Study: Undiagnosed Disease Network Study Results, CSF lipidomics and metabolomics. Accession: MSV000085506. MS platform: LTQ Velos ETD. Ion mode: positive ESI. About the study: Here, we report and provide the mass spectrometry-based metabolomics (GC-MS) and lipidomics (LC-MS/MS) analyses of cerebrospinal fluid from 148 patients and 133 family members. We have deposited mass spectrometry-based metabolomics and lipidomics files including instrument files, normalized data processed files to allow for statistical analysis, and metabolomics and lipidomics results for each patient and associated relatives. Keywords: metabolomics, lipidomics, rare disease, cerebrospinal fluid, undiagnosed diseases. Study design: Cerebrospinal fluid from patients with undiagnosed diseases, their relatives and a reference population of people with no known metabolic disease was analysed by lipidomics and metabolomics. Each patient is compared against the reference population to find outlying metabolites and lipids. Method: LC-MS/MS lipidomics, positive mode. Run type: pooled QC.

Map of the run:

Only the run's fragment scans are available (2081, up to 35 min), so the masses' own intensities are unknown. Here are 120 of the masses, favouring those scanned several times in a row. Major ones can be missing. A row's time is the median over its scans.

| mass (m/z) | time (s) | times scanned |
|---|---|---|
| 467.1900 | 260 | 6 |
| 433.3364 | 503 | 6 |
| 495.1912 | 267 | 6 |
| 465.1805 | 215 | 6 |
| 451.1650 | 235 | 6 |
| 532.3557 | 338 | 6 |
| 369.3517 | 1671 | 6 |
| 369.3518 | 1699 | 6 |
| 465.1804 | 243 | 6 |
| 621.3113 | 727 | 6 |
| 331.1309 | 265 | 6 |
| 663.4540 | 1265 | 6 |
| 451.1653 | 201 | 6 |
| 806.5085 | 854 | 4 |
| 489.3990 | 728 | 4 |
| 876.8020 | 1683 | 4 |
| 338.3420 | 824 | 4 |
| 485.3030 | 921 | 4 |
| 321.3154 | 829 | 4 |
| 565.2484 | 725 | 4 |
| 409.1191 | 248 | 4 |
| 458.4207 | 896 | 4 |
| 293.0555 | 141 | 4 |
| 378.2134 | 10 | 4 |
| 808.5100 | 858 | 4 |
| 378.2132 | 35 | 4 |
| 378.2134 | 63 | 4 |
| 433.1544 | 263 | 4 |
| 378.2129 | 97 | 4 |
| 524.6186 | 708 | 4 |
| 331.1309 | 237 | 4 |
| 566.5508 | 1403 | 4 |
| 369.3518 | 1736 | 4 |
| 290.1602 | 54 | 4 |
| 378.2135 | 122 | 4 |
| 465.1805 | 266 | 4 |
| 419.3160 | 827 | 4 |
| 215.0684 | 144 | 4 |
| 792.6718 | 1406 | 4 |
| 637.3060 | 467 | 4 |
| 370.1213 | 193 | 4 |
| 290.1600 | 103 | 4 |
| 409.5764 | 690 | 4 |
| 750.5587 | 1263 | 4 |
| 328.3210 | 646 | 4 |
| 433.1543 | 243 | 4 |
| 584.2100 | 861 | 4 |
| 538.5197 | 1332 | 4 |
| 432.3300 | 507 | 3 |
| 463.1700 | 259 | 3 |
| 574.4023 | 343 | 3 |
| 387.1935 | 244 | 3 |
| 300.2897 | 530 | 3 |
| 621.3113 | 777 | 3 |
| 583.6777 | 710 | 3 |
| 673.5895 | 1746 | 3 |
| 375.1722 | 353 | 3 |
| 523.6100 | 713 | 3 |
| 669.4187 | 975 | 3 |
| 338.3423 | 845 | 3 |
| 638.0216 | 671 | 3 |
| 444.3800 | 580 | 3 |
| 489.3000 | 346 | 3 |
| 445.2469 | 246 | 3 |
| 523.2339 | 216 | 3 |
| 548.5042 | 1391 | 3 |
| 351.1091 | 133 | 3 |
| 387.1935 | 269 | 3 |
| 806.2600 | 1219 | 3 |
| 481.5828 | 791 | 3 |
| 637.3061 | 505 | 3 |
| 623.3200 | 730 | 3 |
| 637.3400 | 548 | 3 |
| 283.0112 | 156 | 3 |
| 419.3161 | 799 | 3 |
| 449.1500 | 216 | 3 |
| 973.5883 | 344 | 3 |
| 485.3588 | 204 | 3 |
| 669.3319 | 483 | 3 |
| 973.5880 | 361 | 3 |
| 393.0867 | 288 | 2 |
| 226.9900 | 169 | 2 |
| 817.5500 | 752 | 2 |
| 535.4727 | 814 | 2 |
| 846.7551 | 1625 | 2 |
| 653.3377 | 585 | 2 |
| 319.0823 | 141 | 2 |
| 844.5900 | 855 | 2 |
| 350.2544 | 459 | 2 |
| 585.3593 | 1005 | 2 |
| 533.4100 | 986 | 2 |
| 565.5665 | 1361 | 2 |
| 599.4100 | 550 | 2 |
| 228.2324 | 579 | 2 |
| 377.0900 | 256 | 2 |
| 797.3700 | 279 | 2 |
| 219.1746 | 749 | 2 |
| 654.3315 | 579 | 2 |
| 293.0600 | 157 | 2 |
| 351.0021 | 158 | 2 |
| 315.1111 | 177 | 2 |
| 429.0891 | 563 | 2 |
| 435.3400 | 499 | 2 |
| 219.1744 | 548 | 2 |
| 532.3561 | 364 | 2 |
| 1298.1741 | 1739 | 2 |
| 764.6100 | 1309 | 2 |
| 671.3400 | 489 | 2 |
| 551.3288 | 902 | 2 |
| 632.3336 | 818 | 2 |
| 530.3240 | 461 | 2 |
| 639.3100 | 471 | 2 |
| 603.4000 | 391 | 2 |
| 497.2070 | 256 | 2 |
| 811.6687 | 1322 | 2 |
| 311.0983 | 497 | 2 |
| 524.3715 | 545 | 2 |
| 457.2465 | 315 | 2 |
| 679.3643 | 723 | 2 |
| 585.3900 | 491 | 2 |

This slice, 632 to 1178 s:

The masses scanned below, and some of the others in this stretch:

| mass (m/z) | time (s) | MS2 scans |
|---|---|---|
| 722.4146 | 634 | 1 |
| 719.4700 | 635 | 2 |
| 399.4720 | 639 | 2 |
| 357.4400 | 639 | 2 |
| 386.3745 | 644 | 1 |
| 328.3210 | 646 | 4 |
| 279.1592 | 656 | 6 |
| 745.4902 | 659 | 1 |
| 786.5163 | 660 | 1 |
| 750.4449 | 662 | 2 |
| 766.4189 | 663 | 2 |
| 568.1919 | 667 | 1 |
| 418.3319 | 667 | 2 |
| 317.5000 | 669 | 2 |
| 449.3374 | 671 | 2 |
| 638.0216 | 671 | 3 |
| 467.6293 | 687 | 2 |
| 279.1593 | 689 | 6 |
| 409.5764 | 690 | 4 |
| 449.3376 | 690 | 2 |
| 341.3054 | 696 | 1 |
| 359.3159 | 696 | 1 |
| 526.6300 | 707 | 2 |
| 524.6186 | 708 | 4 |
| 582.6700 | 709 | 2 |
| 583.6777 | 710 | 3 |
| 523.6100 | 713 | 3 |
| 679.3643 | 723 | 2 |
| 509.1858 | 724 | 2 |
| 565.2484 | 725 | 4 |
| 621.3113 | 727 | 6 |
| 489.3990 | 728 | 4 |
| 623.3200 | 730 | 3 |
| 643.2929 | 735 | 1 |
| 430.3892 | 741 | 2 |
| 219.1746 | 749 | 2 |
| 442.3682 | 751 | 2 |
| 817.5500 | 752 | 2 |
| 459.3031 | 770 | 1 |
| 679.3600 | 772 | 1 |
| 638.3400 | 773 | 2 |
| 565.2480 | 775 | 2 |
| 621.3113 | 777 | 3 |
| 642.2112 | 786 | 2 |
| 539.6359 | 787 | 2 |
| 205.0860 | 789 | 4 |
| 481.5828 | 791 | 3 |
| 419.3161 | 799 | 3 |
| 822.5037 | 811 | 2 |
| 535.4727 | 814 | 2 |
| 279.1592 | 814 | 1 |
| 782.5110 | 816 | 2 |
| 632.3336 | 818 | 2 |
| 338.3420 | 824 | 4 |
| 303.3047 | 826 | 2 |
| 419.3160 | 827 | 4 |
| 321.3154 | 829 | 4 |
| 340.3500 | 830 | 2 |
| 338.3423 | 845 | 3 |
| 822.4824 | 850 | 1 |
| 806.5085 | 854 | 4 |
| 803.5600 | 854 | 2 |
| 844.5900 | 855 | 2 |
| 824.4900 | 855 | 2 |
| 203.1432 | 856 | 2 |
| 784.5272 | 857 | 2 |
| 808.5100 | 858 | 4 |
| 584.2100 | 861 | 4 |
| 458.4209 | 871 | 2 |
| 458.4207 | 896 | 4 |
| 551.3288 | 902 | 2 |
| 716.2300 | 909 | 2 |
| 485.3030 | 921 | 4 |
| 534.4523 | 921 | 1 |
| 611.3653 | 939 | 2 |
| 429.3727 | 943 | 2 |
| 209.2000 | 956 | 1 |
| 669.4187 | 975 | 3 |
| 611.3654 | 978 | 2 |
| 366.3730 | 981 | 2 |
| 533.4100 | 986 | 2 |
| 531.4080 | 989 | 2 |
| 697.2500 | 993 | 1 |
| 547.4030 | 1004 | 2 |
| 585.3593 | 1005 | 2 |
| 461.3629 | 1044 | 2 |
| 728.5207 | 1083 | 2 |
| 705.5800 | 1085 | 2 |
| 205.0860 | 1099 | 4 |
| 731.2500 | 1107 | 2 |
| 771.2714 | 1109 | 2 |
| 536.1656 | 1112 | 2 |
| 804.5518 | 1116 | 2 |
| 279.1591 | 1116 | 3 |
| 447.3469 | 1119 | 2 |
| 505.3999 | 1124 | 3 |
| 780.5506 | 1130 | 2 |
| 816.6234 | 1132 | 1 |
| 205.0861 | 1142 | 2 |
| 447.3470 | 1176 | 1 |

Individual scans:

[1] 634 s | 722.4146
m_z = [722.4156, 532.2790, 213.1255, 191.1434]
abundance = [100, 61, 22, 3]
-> Tentatively Antioxidant TH-1790, Cc1cc(C(C)(C)C)c(O)c(C)c1Cn1c(=O)n(Cc2c(C)cc(C(C)(C)C)c(O)c2C)c(=O)n(Cc2c(C)cc(C(C)(C)C)c(O)c2C)c1=O (C42H57N3O6, [M+Na]+).
Possible structures for C42H57N3O6 [M+Na]+ (probability): Antioxidant TH-1790, Cc1cc(C(C)(C)C)c(O)c(C)c1Cn1c(=O)n(Cc2c(C)cc(C(C)(C)C)c(O)c2C)c(=O)n(Cc2c(C)cc(C(C)(C)C)c(O)c2C)c1=O 0.57; CCc1cc(Cn2c(=O)n(Cc3cc(CC)c(O)c(C(C)(C)C)c3)c(=O)n(Cc3cc(CC)c(O)c(C(C)(C)C)c3)c2=O)cc(C(C)(C)C)c1O 0.04; CC(C)c1cc(Cn2c(=O)n(Cc3cc(C(C)C)c(O)c(C(C)C)c3)c(=O)n(Cc3cc(C(C)C)c(O)c(C(C)C)c3)c2=O)cc(C(C)C)c1O 0.04; other 0.35
Assigned peaks: 191.1434 C13H19O+; 213.1255 C13H18NaO+; 532.2790 C29H39N3NaO5+; 722.4156 C42H57N3NaO6+ precursor

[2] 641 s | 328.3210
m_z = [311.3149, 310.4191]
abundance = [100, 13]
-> The ion is C20H42NO2+. This scan alone may not settle the call. Some main peaks are unassigned, so the spectrum may be mixed.

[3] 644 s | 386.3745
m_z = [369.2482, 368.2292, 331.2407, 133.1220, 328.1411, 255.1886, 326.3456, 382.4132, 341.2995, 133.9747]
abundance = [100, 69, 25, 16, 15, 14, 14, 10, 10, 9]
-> Small ions: 133.1220 C7H17O2+. No confident formula. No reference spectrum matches.

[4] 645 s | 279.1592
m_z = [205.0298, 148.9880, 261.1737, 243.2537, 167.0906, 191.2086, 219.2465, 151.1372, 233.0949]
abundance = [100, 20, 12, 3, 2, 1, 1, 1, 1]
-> The ion is C16H23O4+. This scan alone may not settle the call. Some main peaks are unassigned, so the spectrum may be mixed.

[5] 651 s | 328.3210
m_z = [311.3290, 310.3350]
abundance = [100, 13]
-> Tentative composition C20H42NO2+. Some main peaks are unassigned, so the spectrum may be mixed.

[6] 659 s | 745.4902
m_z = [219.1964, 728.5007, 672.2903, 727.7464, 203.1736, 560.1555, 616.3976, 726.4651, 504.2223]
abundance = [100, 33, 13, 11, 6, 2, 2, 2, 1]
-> Tentatively CC(C)(C)c1cc(O)ccc1Cn1c(=O)n(Cc2cc(C(C)(C)C)c(O)c(C(C)(C)C)c2)c(=O)n(Cc2cc(C(C)(C)C)c(O)c(C(C)(C)C)c2)c1=O or a related isomer (C44H61N3O6, [M+NH4]+). This ion alone may not settle the call.
Assigned peaks: 219.1964 C12H27O3+

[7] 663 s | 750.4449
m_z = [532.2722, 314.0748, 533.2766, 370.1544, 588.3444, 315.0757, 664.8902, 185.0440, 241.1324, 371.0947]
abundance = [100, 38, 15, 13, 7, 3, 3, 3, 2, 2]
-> Appears at about the same time as scan 6, and together they fit one molecule, C44H61N3O6, as [M+NH4]+ there and [M+Na]+ here. That would make the ion C44H61N3NaO6+.
Possible structures for C44H61N3O6 [M+Na]+ (probability): CC(C)(C)c1cc(Cn2c(=O)n(Cc3cc(C(C)(C)C)c(O)c(C(C)(C)C)c3)c(=O)n(Cc3cc(C(C)(C)C)c(O)c(C(C)(C)C)c3)c2=O)ccc1O 0.17; other 0.83
Assigned peaks: 314.0748 C13H13N3NaO5+; 532.2722 C32H38NO6+

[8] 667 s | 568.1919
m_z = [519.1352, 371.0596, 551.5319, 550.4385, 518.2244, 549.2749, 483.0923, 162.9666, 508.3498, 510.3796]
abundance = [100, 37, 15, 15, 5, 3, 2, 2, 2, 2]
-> Reads as siloxane background ion. This scan alone may not settle the call.

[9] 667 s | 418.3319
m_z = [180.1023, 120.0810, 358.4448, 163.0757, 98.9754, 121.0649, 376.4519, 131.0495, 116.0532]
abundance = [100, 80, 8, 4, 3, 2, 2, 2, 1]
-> Ion C26H44NO3+, likely [M+H]+ of C26H43NO3; structure open. Class: Carboxylic acids and derivatives.
Possible structures for C26H43NO3 [M+H]+ (probability): methyl (2S)-2-(hexadecanoylamino)-3-phenylpropanoate, CCCCCCCCCCCCCCCC(=O)NC(Cc1ccccc1)C(=O)OC (in silico) 0.24; other 0.76
Assigned peaks: 120.0810 C8H10N+; 163.0757 C10H11O2+; 180.1023 C10H14NO2+

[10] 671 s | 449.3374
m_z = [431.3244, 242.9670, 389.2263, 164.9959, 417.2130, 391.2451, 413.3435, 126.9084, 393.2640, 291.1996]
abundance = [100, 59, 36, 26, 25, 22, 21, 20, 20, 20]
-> Tentative composition C26H45N2O4+.

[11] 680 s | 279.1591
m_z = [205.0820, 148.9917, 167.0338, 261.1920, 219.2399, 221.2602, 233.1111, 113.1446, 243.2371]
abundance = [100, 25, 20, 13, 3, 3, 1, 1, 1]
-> Ion C16H23O4+, likely [M+H]+ of C16H22O4; structure open. Some main peaks are unassigned, so the spectrum may be mixed.

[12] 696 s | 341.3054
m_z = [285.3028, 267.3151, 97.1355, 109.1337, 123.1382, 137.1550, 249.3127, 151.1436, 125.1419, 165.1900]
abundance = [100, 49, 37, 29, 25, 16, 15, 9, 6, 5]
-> Tentative composition C21H41O3+. This scan alone may not settle the call.

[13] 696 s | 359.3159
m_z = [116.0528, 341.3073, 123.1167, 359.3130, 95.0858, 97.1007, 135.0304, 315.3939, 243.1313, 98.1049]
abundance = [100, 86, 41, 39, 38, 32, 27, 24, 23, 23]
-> The ion is C21H43O4+.

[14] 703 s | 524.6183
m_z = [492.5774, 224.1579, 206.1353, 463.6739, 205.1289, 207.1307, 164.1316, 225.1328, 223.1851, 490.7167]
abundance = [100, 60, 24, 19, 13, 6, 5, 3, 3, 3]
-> Reads as inorganic or metal-containing ion.

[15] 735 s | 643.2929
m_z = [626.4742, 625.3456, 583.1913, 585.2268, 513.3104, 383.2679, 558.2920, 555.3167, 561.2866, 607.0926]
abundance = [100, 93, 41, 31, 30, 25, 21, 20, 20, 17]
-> The ion is C33H50NaO7P2+. This ion alone may not settle the call.

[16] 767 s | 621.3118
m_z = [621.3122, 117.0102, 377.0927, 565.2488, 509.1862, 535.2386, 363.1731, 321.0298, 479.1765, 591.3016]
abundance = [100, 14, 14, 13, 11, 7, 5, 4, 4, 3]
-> Ion C33H51O7P2+, likely [M+H]+ of C33H50O7P2; structure open. This scan alone may not settle the call.
Possible structures for C33H50O7P2 [M+H]+ (probability): CC(C)(C)c1ccc(OP2OCC3(CO2)COP(=O)(Oc2ccc(C(C)(C)C)cc2C(C)(C)C)OC3)c(C(C)(C)C)c1 0.29; CC(C)(C)c1ccc(OP2(=O)OCC3(CO2)COP(=O)(c2ccc(C(C)(C)C)cc2C(C)(C)C)OC3)c(C(C)(C)C)c1 (in silico) 0.03; other 0.68
Assigned peaks: 321.0298 C11H15O7P2+; 363.1731 C20H28O4P+; 377.0927 C15H23O7P2+; 479.1765 C24H33O6P2+; 509.1862 C25H35O7P2+; 535.2386 C28H41O6P2+ (C5H10O lost); 565.2488 C29H43O7P2+ (C4H8 lost); 591.3016 C32H49O6P2+ (CH2O lost); 621.3122 C33H51O7P2+ precursor

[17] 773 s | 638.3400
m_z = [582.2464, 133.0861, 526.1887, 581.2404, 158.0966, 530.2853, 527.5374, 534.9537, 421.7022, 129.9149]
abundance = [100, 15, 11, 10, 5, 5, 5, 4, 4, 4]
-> Small ions: 158.0966 C11H12N+, 133.0861 C6H13O3+. No confident formula. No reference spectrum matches.

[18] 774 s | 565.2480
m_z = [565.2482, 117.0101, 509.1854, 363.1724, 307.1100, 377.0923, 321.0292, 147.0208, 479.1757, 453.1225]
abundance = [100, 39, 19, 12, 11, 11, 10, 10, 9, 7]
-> Neutral losses: C4H8 to 509.1854. Candidate ion formulas, none certain: C29H43O7P2+ 0.16. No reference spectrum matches.

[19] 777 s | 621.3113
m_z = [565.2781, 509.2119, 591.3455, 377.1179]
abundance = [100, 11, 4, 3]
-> The ion is C33H51O7P2+. This scan alone may not settle the call. Some main peaks are unassigned, so the spectrum may be mixed.

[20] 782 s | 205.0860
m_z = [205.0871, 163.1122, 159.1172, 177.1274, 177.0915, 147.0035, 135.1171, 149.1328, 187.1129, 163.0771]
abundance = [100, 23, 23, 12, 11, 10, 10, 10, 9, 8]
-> Tentative composition C12H13O3+. This scan alone may not settle the call.

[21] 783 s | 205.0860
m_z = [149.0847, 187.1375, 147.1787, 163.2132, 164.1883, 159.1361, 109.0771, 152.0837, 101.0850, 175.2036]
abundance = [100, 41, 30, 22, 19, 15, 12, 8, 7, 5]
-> The ion is C12H13O3+. This scan alone may not settle the call. Some main peaks are unassigned, so the spectrum may be mixed.

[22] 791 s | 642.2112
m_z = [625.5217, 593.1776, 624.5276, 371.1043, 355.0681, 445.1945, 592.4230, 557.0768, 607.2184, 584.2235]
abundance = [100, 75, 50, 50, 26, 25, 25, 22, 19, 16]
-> Reads as siloxane background ion. This scan alone may not settle the call.

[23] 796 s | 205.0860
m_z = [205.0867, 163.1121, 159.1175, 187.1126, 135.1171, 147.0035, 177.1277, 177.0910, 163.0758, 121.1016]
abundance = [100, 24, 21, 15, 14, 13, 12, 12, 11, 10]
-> Tentative composition C12H13O3+. This scan alone may not settle the call.

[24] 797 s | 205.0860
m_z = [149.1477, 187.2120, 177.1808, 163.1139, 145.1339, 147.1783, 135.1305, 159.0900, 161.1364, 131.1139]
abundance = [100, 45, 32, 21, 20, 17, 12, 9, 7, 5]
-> Tentative composition C12H13O3+. This scan alone may not settle the call. Some main peaks are unassigned, so the spectrum may be mixed.

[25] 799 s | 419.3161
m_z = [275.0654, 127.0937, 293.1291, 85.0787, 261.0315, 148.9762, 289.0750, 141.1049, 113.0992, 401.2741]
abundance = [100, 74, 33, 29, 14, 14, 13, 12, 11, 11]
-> The ion is C26H43O4+. This scan alone may not settle the call. Some main peaks are unassigned, so the spectrum may be mixed.

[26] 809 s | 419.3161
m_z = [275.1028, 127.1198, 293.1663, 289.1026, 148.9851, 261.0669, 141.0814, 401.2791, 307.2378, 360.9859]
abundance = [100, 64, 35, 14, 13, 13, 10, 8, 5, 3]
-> Tentative composition C26H43O4+. This scan alone may not settle the call. Some main peaks are unassigned, so the spectrum may be mixed.

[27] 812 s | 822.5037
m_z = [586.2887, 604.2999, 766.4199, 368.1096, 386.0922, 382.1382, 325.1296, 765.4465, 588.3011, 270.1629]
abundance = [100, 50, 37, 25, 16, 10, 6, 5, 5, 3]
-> Ion C48H69N3NaO7+, likely [M+Na]+ of C48H69N3O7; structure open. This scan alone may not settle the call.
Possible structures for C48H69N3O7 [M+Na]+ (probability): CC(C)(C)c1cc(Cn2c(=O)n(Cc3cc(C(C)(C)C)c(O)c(C(C)(C)C)c3)c(=O)n(Cc3cc(C(C)(C)C)c(O)c(C(C)(C)CO)c3)c2=O)cc(C(C)(C)C)c1O (in silico) 0.05; CC(C)(C)c1cc(Cn2c(=O)n(Cc3cc(C(C)(C)C)c(O)c(C(C)(C)C)c3)c(=O)n(C(O)c3cc(C(C)(C)C)c(O)c(C(C)(C)C)c3)c2=O)cc(C(C)(C)C)c1O (in silico) 0.03; CC(C)(C)c1cc(Cn2c(=O)n(Cc3cc(C(C)(C)C)c(O)c(C(C)(C)C)c3)c(=O)n(Cc3cc(C(C)(C)C)c(O)c(C(C)(C)C)c3O)c2=O)cc(C(C)(C)C)c1O (in silico) 0.03; other 0.89
Assigned peaks: 325.1296 C16H21O7+; 382.1382 C18H21N3NaO5+; 586.2887 C32H41N3NaO6+; 604.2999 C32H43N3NaO7+; 765.4465 C45H62N2NaO7+ (C3H7N lost)

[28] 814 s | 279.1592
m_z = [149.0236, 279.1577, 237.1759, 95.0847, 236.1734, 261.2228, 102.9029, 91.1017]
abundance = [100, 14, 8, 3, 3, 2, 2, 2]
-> Ion C16H23O4+, likely [M+H]+ of C16H22O4; structure open. Class: Benzene and substituted derivatives. This scan alone may not settle the call.
Possible structures for C16H22O4 [M+H]+ (probability): Dibutyl phthalate, CCCCOC(=O)c1ccccc1C(=O)OCCCC 0.19; Diisobutyl phthalate, CC(C)COC(=O)c1ccccc1C(=O)OCC(C)C 0.05; Octyl hydrogen phthalate, CCCCCCCCOC(=O)c1ccccc1C(=O)O 0.05; other 0.71
Assigned peaks: 149.0236 C8H5O3+; 279.1577 C16H23O4+ precursor

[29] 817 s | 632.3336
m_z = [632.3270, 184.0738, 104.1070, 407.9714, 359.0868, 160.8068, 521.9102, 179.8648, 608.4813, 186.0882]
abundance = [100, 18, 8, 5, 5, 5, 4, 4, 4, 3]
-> Small ions: 104.1070 C5H14NO+. Possible markers: 104.1070 (choline). No confident formula. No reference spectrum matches.

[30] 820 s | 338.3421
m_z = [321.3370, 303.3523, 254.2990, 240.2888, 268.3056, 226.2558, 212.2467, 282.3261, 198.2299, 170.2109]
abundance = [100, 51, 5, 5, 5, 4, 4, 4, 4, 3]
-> Tentative composition C22H44NO+. This scan alone may not settle the call.

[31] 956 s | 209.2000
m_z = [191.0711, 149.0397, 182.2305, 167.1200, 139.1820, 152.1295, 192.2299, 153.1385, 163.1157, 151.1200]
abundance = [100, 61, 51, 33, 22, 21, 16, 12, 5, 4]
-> Neutral losses: C4H8 to 153.1385. Small ions: 153.1385 C9H17N2+. No confident formula. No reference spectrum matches.

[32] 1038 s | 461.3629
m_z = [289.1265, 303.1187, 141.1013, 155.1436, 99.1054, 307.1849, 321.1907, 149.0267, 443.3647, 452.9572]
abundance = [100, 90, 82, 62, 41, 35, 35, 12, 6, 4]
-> The ion is C29H49O4+. This scan alone may not settle the call. Some main peaks are unassigned, so the spectrum may be mixed.

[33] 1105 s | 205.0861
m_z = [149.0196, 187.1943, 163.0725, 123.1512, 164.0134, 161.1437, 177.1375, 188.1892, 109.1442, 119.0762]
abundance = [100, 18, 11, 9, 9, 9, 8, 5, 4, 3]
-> Tentative composition C12H13O3+. This scan alone may not settle the call. Some main peaks are unassigned, so the spectrum may be mixed.

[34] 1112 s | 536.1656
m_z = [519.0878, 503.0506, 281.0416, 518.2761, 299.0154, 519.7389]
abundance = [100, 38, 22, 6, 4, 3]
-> Reads as siloxane background ion. This scan alone may not settle the call.

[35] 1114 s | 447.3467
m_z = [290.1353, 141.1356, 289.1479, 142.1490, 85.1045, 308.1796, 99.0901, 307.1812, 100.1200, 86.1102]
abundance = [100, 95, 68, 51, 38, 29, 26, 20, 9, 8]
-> Tentative composition C28H47O4+. This scan alone may not settle the call. Some main peaks are unassigned, so the spectrum may be mixed.

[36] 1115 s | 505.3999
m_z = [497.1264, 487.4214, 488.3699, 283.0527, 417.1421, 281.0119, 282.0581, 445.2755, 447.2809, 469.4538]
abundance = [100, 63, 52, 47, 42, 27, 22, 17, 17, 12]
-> Tentative composition C30H53N2O4+. This scan alone may not settle the call. Some main peaks are unassigned, so the spectrum may be mixed.

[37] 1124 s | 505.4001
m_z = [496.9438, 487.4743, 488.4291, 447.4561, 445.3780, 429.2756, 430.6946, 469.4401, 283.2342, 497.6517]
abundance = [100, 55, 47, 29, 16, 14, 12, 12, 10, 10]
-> Tentative composition C30H53N2O4+. This scan alone may not settle the call.

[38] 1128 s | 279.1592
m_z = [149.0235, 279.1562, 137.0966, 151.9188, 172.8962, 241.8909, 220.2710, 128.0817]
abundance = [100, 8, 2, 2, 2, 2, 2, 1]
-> Tentatively Dibutyl phthalate, CCCCOC(=O)c1ccccc1C(=O)OCCCC or a related isomer (C16H22O4, [M+H]+). Class: Benzene and substituted derivatives.
Assigned peaks: 149.0235 C8H5O3+

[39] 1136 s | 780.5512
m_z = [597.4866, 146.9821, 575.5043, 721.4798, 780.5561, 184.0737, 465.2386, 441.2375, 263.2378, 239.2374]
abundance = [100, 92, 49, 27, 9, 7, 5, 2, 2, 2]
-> Ion C42H80NNaO8P+, likely [M+Na]+ of C42H80NO8P; structure open. Class: Glycerophospholipids.
Assigned peaks: 146.9821 C2H5NaO4P+; 465.2386 C23H39NaO6P+; 575.5043 C37H67O4+; 721.4798 C39H71NaO8P+ (C3H9N lost); 780.5561 C42H80NNaO8P+ precursor

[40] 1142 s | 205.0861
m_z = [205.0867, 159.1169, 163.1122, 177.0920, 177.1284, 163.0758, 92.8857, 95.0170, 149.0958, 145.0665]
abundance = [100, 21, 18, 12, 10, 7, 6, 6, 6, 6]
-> Tentative composition C12H13O3+.

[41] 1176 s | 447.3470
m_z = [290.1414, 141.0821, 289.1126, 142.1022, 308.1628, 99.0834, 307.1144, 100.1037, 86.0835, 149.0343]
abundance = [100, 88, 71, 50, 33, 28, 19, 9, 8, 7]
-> Tentative composition C28H47O4+. This scan alone may not settle the call. Some main peaks are unassigned, so the spectrum may be mixed.

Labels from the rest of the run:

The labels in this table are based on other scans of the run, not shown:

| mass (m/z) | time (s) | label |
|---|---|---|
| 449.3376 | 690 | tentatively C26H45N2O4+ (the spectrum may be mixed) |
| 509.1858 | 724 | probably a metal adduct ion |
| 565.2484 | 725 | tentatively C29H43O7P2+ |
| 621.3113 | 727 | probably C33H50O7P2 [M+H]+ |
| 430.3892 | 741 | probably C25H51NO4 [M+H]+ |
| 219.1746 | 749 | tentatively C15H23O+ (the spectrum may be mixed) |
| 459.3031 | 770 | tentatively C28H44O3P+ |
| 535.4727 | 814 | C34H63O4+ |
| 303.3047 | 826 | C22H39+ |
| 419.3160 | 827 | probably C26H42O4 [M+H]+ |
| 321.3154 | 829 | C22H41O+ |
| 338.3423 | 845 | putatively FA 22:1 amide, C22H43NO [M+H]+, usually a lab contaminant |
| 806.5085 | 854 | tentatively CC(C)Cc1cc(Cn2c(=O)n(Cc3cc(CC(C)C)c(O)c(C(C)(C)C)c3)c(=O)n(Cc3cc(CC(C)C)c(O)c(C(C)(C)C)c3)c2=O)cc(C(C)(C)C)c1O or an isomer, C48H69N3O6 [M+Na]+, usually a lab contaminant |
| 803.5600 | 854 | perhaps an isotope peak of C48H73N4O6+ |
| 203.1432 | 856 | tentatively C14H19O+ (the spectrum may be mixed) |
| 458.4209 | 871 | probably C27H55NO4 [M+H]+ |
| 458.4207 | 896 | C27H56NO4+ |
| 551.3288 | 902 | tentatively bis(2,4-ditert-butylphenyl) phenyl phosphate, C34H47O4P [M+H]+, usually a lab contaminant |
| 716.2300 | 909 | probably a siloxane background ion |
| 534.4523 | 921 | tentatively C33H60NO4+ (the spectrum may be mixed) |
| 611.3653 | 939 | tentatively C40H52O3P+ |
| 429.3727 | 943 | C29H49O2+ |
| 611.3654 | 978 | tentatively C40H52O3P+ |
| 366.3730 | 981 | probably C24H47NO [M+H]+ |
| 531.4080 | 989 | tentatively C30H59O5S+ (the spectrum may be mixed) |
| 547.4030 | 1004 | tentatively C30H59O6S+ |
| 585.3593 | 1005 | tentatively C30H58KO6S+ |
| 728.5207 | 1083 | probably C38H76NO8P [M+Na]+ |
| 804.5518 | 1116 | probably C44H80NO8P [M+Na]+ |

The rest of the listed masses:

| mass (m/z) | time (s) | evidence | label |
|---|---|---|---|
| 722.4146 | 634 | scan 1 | tentatively Antioxidant TH-1790, C42H57N3O6 [M+Na]+, usually a lab contaminant |
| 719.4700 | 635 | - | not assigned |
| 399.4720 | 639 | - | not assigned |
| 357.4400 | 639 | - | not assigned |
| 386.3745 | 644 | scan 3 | not assigned |
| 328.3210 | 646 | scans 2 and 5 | probably C20H42NO2+ (the spectrum may be mixed) |
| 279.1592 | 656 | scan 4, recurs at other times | probably C16H23O4+ (the spectrum may be mixed) (perhaps background, or a peak's tail) |
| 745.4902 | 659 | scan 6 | tentatively CC(C)(C)c1cc(O)ccc1Cn1c(=O)n(Cc2cc(C(C)(C)C)c(O)c(C(C)(C)C)c2)c(=O)n(Cc2cc(C(C)(C)C)c(O)c(C(C)(C)C)c2)c1=O or an isomer, C44H61N3O6 [M+NH4]+, usually a lab contaminant |
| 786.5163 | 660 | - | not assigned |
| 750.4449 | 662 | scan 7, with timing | probably [M+Na]+ of the molecule that gives 745.4902 (C44H61N3O6), usually a lab contaminant |
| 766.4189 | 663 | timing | probably [M+K]+ of the molecule that gives 745.4902 (C44H61N3O6), usually a lab contaminant |
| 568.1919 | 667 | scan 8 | probably a siloxane background ion |
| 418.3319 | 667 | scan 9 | probably C26H43NO3 [M+H]+ |
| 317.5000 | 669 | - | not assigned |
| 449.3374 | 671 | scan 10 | tentatively C26H45N2O4+ |
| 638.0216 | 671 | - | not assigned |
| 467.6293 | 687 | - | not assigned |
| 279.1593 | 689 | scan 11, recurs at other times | probably C16H22O4 [M+H]+ (the spectrum may be mixed) (perhaps background, or a peak's tail) |
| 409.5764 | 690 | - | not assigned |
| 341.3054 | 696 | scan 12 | tentatively C21H41O3+ |
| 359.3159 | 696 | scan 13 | probably C21H43O4+ |
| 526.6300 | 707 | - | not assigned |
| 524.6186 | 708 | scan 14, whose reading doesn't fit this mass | not assigned |
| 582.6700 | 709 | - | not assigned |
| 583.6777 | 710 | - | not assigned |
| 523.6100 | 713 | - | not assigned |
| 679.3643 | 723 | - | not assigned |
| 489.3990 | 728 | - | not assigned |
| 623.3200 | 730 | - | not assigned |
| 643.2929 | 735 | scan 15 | probably C33H50NaO7P2+ |
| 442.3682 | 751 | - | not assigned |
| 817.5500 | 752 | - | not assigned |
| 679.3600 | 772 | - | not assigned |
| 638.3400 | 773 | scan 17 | not assigned |
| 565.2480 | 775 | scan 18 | not assigned |
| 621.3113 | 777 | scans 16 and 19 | probably C33H50O7P2 [M+H]+ |
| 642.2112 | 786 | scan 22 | probably a siloxane background ion |
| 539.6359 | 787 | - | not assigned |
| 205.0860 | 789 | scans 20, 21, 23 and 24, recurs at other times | tentatively C12H13O3+ (perhaps background, or a peak's tail) |
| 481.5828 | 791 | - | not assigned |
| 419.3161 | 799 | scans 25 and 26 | probably C26H43O4+ (the spectrum may be mixed) |
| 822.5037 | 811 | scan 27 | probably C48H69N3O7 [M+Na]+ |
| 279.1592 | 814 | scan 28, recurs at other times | probably C16H22O4 [M+H]+ (perhaps background, or a peak's tail) |
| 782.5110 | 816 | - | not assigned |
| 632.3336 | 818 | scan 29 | not assigned |
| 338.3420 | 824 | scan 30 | tentatively C22H44NO+ |
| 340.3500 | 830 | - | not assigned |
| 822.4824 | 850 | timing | probably [M+K]+ of the molecule that gives 806.5085 (C48H69N3O6), usually a lab contaminant |
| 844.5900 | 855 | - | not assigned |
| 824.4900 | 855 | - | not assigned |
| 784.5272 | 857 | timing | probably [M+H]+ of the molecule that gives 806.5085 (C48H69N3O6), usually a lab contaminant |
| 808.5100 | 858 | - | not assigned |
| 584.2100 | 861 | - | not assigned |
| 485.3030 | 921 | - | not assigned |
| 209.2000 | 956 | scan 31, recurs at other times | not assigned (perhaps background, or a peak's tail) |
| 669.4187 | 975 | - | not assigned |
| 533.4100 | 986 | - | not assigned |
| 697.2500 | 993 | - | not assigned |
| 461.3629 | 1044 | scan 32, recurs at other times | probably C29H49O4+ (the spectrum may be mixed) (perhaps background, or a peak's tail) |
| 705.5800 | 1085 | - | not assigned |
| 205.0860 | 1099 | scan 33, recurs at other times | tentatively C12H13O3+ (the spectrum may be mixed) (perhaps background, or a peak's tail) |
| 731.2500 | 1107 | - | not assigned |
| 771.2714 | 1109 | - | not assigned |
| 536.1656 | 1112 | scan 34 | probably a siloxane background ion |
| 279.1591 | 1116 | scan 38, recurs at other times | tentatively Dibutyl phthalate or an isomer, C16H22O4 [M+H]+, usually a lab contaminant (perhaps background, or a peak's tail) |
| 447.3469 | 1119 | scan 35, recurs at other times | tentatively C28H47O4+ (the spectrum may be mixed) (perhaps background, or a peak's tail) |
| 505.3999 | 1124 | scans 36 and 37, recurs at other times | tentatively C30H53N2O4+ (the spectrum may be mixed) (perhaps background, or a peak's tail) |
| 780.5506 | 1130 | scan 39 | probably C42H80NO8P [M+Na]+ |
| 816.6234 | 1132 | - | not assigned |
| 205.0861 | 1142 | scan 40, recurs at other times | tentatively C12H13O3+ (perhaps background, or a peak's tail) |
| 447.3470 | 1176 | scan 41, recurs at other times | tentatively C28H47O4+ (the spectrum may be mixed) (perhaps background, or a peak's tail) |

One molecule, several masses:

- At 659 s, 3 masses probably come from one molecule, tentatively CC(C)(C)c1cc(O)ccc1Cn1c(=O)n(Cc2cc(C(C)(C)C)c(O)c(C(C)(C)C)c2)c(=O)n(Cc2cc(C(C)(C)C)c(O)c(C(C)(C)C)c2)c1=O or an isomer (C44H61N3O6), usually a lab contaminant: 745.4902 [M+NH4]+, 750.4449 [M+Na]+ and 766.4189 [M+K]+.
- At 854 s, 3 masses probably come from one molecule, tentatively CC(C)Cc1cc(Cn2c(=O)n(Cc3cc(CC(C)C)c(O)c(C(C)(C)C)c3)c(=O)n(Cc3cc(CC(C)C)c(O)c(C(C)(C)C)c3)c2=O)cc(C(C)(C)C)c1O or an isomer (C48H69N3O6), usually a lab contaminant: 806.5085 [M+Na]+, 784.5272 [M+H]+ and 822.4824 [M+K]+.